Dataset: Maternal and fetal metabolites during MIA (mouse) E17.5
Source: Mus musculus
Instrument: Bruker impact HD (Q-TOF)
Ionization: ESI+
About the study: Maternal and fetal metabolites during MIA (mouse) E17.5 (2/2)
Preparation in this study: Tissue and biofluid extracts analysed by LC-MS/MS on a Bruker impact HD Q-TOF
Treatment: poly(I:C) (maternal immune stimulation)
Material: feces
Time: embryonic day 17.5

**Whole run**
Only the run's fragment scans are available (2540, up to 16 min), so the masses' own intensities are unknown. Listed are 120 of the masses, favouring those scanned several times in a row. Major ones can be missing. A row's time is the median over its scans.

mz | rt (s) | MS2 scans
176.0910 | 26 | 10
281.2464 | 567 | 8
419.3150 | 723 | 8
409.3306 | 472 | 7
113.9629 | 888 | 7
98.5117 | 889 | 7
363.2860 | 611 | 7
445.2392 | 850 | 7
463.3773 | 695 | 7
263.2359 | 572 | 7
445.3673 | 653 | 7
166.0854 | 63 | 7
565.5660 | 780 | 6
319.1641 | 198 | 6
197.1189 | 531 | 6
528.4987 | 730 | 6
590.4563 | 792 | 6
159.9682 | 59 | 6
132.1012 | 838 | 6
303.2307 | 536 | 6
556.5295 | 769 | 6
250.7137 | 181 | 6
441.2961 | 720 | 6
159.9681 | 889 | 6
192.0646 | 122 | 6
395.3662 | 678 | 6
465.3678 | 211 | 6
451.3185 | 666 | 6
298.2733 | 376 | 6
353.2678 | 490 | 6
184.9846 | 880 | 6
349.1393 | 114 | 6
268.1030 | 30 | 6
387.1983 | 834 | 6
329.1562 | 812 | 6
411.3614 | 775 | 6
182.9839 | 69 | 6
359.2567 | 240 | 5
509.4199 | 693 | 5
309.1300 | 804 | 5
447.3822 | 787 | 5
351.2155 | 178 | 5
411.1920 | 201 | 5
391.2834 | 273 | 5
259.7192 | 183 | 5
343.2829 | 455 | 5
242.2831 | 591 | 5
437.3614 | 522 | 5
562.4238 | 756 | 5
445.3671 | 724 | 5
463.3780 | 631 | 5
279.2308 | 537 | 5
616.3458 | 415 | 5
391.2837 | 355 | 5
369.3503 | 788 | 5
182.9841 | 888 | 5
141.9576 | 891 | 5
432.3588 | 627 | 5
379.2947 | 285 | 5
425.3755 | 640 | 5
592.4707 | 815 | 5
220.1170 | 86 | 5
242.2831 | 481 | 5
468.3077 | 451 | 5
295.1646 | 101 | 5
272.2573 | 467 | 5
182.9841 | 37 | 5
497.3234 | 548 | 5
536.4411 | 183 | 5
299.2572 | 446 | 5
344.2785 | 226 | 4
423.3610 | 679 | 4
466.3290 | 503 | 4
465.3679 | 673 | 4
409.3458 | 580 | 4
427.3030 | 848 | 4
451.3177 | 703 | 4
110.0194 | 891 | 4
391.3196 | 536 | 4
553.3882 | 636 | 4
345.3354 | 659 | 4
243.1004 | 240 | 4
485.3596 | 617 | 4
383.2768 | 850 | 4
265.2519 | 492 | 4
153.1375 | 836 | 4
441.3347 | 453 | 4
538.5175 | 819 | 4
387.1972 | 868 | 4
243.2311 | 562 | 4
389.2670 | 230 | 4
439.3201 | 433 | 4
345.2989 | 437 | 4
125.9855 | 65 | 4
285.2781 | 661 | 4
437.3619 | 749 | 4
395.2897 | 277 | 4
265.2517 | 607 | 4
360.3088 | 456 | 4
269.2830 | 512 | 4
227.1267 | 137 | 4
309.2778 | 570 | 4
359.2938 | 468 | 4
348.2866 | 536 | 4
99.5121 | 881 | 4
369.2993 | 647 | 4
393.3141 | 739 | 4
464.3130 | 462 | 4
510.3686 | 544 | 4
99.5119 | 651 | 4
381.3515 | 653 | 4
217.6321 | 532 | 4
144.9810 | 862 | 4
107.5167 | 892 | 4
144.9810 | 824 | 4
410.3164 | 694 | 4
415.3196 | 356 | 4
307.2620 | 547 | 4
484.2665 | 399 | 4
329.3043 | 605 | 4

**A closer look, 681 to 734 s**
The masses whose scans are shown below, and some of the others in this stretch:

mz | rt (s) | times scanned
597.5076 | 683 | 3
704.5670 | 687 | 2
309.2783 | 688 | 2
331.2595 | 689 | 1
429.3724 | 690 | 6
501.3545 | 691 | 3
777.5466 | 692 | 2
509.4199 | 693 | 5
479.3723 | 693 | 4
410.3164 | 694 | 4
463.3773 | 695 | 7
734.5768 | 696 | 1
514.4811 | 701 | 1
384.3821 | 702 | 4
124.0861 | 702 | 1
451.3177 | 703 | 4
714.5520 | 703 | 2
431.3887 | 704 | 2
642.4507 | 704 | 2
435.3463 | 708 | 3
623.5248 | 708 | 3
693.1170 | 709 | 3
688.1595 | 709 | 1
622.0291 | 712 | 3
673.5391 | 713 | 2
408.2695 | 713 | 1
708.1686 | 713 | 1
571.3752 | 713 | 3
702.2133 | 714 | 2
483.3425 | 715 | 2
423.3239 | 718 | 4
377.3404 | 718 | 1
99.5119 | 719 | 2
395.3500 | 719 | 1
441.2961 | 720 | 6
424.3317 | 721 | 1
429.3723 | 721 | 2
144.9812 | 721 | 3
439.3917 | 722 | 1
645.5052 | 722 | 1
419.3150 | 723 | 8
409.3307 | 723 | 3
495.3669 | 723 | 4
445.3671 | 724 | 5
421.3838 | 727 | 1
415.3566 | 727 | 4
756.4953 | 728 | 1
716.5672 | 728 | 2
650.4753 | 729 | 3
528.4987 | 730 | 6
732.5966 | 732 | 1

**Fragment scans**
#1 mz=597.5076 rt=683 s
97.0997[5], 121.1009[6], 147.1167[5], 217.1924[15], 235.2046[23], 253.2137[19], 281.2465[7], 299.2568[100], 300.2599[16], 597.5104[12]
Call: Tentative composition C36H69O6+. Estimated probability 0.81.

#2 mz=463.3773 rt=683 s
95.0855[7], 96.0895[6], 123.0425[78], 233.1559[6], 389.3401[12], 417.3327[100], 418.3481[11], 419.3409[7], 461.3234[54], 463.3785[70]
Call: Likely formula C29H50O4 ([M+H]+, ion C29H51O4+). Estimated probability 0.76.

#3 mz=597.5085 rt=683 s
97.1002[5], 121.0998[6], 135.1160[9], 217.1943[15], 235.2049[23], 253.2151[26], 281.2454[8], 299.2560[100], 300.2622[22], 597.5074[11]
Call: Tentative composition C36H69O6+. Estimated probability 0.81.

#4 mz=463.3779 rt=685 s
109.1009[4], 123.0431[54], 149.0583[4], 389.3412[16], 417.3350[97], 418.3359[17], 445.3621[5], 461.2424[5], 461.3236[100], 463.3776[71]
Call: Likely formula C29H50O4 ([M+H]+, ion C29H51O4+). Estimated probability 0.77.

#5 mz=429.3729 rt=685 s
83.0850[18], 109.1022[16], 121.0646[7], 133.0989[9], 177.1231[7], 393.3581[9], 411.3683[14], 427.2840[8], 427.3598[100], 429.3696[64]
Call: Tentative composition C29H49O2+. This scan alone may not settle the call.

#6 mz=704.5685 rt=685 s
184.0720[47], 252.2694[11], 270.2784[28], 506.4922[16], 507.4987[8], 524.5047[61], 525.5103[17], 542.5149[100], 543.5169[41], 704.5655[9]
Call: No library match. No formula scored well. Mass differences fit C6H10O5 to 542.5149, C6H12O6 to 524.5047.

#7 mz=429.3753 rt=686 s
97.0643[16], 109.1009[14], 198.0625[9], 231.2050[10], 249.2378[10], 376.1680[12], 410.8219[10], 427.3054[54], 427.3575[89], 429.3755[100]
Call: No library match. No formula scored well. Small ions: 109.1009 C8H13+.

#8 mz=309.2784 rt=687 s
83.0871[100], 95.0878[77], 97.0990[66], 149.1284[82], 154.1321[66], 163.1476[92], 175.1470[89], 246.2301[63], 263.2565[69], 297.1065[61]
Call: The ion is C20H37O2+. Much of the strong signal is not assigned to this ion.

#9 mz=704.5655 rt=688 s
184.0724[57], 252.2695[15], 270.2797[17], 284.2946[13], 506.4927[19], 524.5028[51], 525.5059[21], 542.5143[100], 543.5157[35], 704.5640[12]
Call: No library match. No formula scored well. Mass differences fit C6H10O5 to 542.5143, C6H12O6 to 524.5028.

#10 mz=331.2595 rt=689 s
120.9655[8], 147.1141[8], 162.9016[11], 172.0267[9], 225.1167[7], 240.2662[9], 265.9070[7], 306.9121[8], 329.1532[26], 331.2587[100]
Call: The ion is C20H36NaO2+. This ion alone may not settle the call.

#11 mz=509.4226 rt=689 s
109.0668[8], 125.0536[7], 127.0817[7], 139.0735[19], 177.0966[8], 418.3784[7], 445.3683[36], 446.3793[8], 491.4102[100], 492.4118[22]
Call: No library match. No formula scored well. Mass differences fit H2O to 491.4102.

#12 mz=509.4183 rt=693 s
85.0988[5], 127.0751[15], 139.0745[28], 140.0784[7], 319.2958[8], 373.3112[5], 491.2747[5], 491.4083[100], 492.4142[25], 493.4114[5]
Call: Likely formula C31H56O5 ([M+H]+, ion C31H57O5+). Estimated probability 0.74.

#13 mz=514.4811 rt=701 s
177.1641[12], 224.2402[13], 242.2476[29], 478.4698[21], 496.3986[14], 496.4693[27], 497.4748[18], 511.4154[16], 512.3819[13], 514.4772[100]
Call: Tentative composition C31H64NO4+.

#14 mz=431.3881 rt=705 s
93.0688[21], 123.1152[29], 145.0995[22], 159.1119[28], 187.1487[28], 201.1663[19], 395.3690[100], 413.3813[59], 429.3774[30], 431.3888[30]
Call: The ion is C29H51O2+. This scan alone may not settle the call.

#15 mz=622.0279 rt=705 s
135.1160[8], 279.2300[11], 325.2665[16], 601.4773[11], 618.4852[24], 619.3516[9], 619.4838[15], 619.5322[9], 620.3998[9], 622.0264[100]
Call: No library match. No formula scored well. Small ions: 135.1160 C10H15+.

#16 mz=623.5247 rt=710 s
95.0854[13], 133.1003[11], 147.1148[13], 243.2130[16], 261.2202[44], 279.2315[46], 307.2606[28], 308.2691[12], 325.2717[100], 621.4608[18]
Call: Tentative composition C38H71O6+. Estimated probability 0.66.
Structure candidates for C38H70O6 [M+H]+, most likely first:
CCCCCCC(O)CC=CCCCCCCCC(=O)OCCOC(=O)CCCCCCCC=CCC(O)CCCCCC: 38%
other: 62%

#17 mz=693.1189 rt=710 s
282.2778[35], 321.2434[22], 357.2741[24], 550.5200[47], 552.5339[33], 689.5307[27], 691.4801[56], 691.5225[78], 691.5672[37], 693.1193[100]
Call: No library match. No formula scored well.

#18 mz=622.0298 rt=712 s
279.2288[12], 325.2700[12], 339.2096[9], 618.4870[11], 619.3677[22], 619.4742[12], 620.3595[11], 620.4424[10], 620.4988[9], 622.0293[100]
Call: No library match. No formula scored well.

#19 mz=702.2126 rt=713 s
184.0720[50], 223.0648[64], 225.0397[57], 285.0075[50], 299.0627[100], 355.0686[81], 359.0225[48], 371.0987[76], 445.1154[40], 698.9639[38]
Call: Likely siloxane background ion. Estimated probability 0.95.

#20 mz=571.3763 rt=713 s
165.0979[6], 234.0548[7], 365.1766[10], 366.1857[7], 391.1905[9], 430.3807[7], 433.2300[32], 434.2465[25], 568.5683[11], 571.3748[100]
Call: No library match. No formula scored well.

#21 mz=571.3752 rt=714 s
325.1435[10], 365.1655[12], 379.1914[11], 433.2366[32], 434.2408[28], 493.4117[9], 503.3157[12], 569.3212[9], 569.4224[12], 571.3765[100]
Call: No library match. No formula scored well.

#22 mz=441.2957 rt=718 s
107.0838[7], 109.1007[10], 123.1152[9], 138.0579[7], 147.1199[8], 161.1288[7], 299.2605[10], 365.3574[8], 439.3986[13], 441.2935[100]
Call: Tentative composition C26H42NaO4+. This scan alone may not settle the call.

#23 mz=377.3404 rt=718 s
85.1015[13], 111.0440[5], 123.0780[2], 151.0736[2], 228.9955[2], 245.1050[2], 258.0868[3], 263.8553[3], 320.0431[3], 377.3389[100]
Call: Likely formula C25H44O2 ([M+H]+, ion C25H45O2+).

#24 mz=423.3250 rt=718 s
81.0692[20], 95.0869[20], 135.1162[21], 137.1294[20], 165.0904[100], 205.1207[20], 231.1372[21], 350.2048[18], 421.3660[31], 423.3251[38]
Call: Tentative composition C29H43O2+. Estimated probability 0.87. Class: Prenol lipids.

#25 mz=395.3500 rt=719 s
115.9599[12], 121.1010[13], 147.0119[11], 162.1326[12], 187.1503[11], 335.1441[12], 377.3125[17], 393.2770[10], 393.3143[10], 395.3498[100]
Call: Tentative composition C25H47O3+. This ion alone may not settle the call.

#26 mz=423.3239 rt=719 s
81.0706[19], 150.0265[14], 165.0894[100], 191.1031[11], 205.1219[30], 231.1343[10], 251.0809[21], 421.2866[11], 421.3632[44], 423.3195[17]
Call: Tentative composition C29H43O2+.

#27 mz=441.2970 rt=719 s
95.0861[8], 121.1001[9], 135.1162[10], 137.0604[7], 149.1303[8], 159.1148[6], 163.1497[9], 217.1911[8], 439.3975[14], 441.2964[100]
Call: Tentative composition C26H42NaO4+. This scan alone may not settle the call.

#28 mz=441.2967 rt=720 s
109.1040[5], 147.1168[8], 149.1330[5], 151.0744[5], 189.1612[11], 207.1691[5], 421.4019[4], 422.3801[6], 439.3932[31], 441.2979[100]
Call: Tentative composition C26H42NaO4+. This scan alone may not settle the call.

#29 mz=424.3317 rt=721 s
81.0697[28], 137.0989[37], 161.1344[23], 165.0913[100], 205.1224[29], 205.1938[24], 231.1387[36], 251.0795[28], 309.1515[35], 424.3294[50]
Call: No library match. No formula scored well. Small ions: 81.0697 C6H9+.

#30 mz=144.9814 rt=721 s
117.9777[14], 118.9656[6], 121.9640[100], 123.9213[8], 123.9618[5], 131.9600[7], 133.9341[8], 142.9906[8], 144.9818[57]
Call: Likely inorganic or metal-containing ion. Estimated probability 0.80.

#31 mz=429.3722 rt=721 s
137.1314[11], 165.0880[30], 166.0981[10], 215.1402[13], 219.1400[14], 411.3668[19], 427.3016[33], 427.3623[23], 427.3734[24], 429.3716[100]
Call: Tentative composition C29H49O2+.

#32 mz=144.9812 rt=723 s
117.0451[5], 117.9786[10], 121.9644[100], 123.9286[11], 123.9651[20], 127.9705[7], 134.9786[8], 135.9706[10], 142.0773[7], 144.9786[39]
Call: Likely inorganic or metal-containing ion. Estimated probability 0.80.

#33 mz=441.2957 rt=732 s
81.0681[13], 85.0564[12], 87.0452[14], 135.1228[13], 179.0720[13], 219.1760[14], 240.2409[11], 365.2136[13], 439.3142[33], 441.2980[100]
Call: The ion is C26H42NaO4+. This ion alone may not settle the call.

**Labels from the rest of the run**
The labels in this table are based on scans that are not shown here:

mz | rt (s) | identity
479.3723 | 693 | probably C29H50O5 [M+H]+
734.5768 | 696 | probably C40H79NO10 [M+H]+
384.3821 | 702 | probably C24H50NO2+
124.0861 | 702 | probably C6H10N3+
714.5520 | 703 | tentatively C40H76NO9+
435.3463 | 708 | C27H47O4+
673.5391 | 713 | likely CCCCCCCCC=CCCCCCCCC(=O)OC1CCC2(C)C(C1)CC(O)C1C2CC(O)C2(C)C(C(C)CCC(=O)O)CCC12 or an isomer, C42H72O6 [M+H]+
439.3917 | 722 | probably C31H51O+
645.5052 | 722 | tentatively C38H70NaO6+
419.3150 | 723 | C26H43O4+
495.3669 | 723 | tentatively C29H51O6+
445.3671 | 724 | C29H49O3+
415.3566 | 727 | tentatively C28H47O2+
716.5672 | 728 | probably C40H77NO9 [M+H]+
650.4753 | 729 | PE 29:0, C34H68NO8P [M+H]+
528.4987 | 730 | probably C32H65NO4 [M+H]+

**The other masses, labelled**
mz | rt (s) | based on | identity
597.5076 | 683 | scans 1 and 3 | tentatively C36H69O6+
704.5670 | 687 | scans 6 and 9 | unassigned
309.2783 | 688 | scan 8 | probably C20H37O2+ (the spectrum may be mixed)
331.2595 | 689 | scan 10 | probably C20H36NaO2+
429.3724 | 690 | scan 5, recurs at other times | tentatively C29H49O2+ (perhaps background, or a peak's tail)
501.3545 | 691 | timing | probably [M+Na]+ of the molecule that gives 479.3723 (C29H50O5)
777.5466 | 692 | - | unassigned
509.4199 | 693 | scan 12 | probably C31H56O5 [M+H]+
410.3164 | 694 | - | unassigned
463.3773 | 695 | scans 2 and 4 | probably C29H50O4 [M+H]+
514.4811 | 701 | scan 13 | tentatively C31H64NO4+
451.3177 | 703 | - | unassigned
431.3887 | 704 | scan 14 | probably C29H51O2+
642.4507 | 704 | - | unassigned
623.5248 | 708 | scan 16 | tentatively C38H71O6+
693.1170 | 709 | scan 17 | unassigned
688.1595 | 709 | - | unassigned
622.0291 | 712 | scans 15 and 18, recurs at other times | unassigned (perhaps background, or a peak's tail)
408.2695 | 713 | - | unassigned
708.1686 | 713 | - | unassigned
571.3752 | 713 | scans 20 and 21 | unassigned
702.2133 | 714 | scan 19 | probably a siloxane background ion
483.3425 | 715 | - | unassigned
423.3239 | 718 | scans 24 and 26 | tentatively C29H43O2+
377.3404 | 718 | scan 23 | probably C25H44O2 [M+H]+
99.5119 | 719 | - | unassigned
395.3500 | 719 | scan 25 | tentatively C25H47O3+
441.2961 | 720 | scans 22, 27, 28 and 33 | tentatively C26H42NaO4+
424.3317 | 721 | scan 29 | unassigned
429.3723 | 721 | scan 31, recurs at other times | tentatively C29H49O2+ (perhaps background, or a peak's tail)
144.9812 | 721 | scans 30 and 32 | probably an inorganic or metal-containing ion
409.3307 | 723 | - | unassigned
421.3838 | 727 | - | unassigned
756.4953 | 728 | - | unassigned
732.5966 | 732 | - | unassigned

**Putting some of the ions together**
- At 693 s, 2 masses probably come from one molecule, C29H50O5: 479.3723 [M+H]+ and 501.3545 [M+Na]+.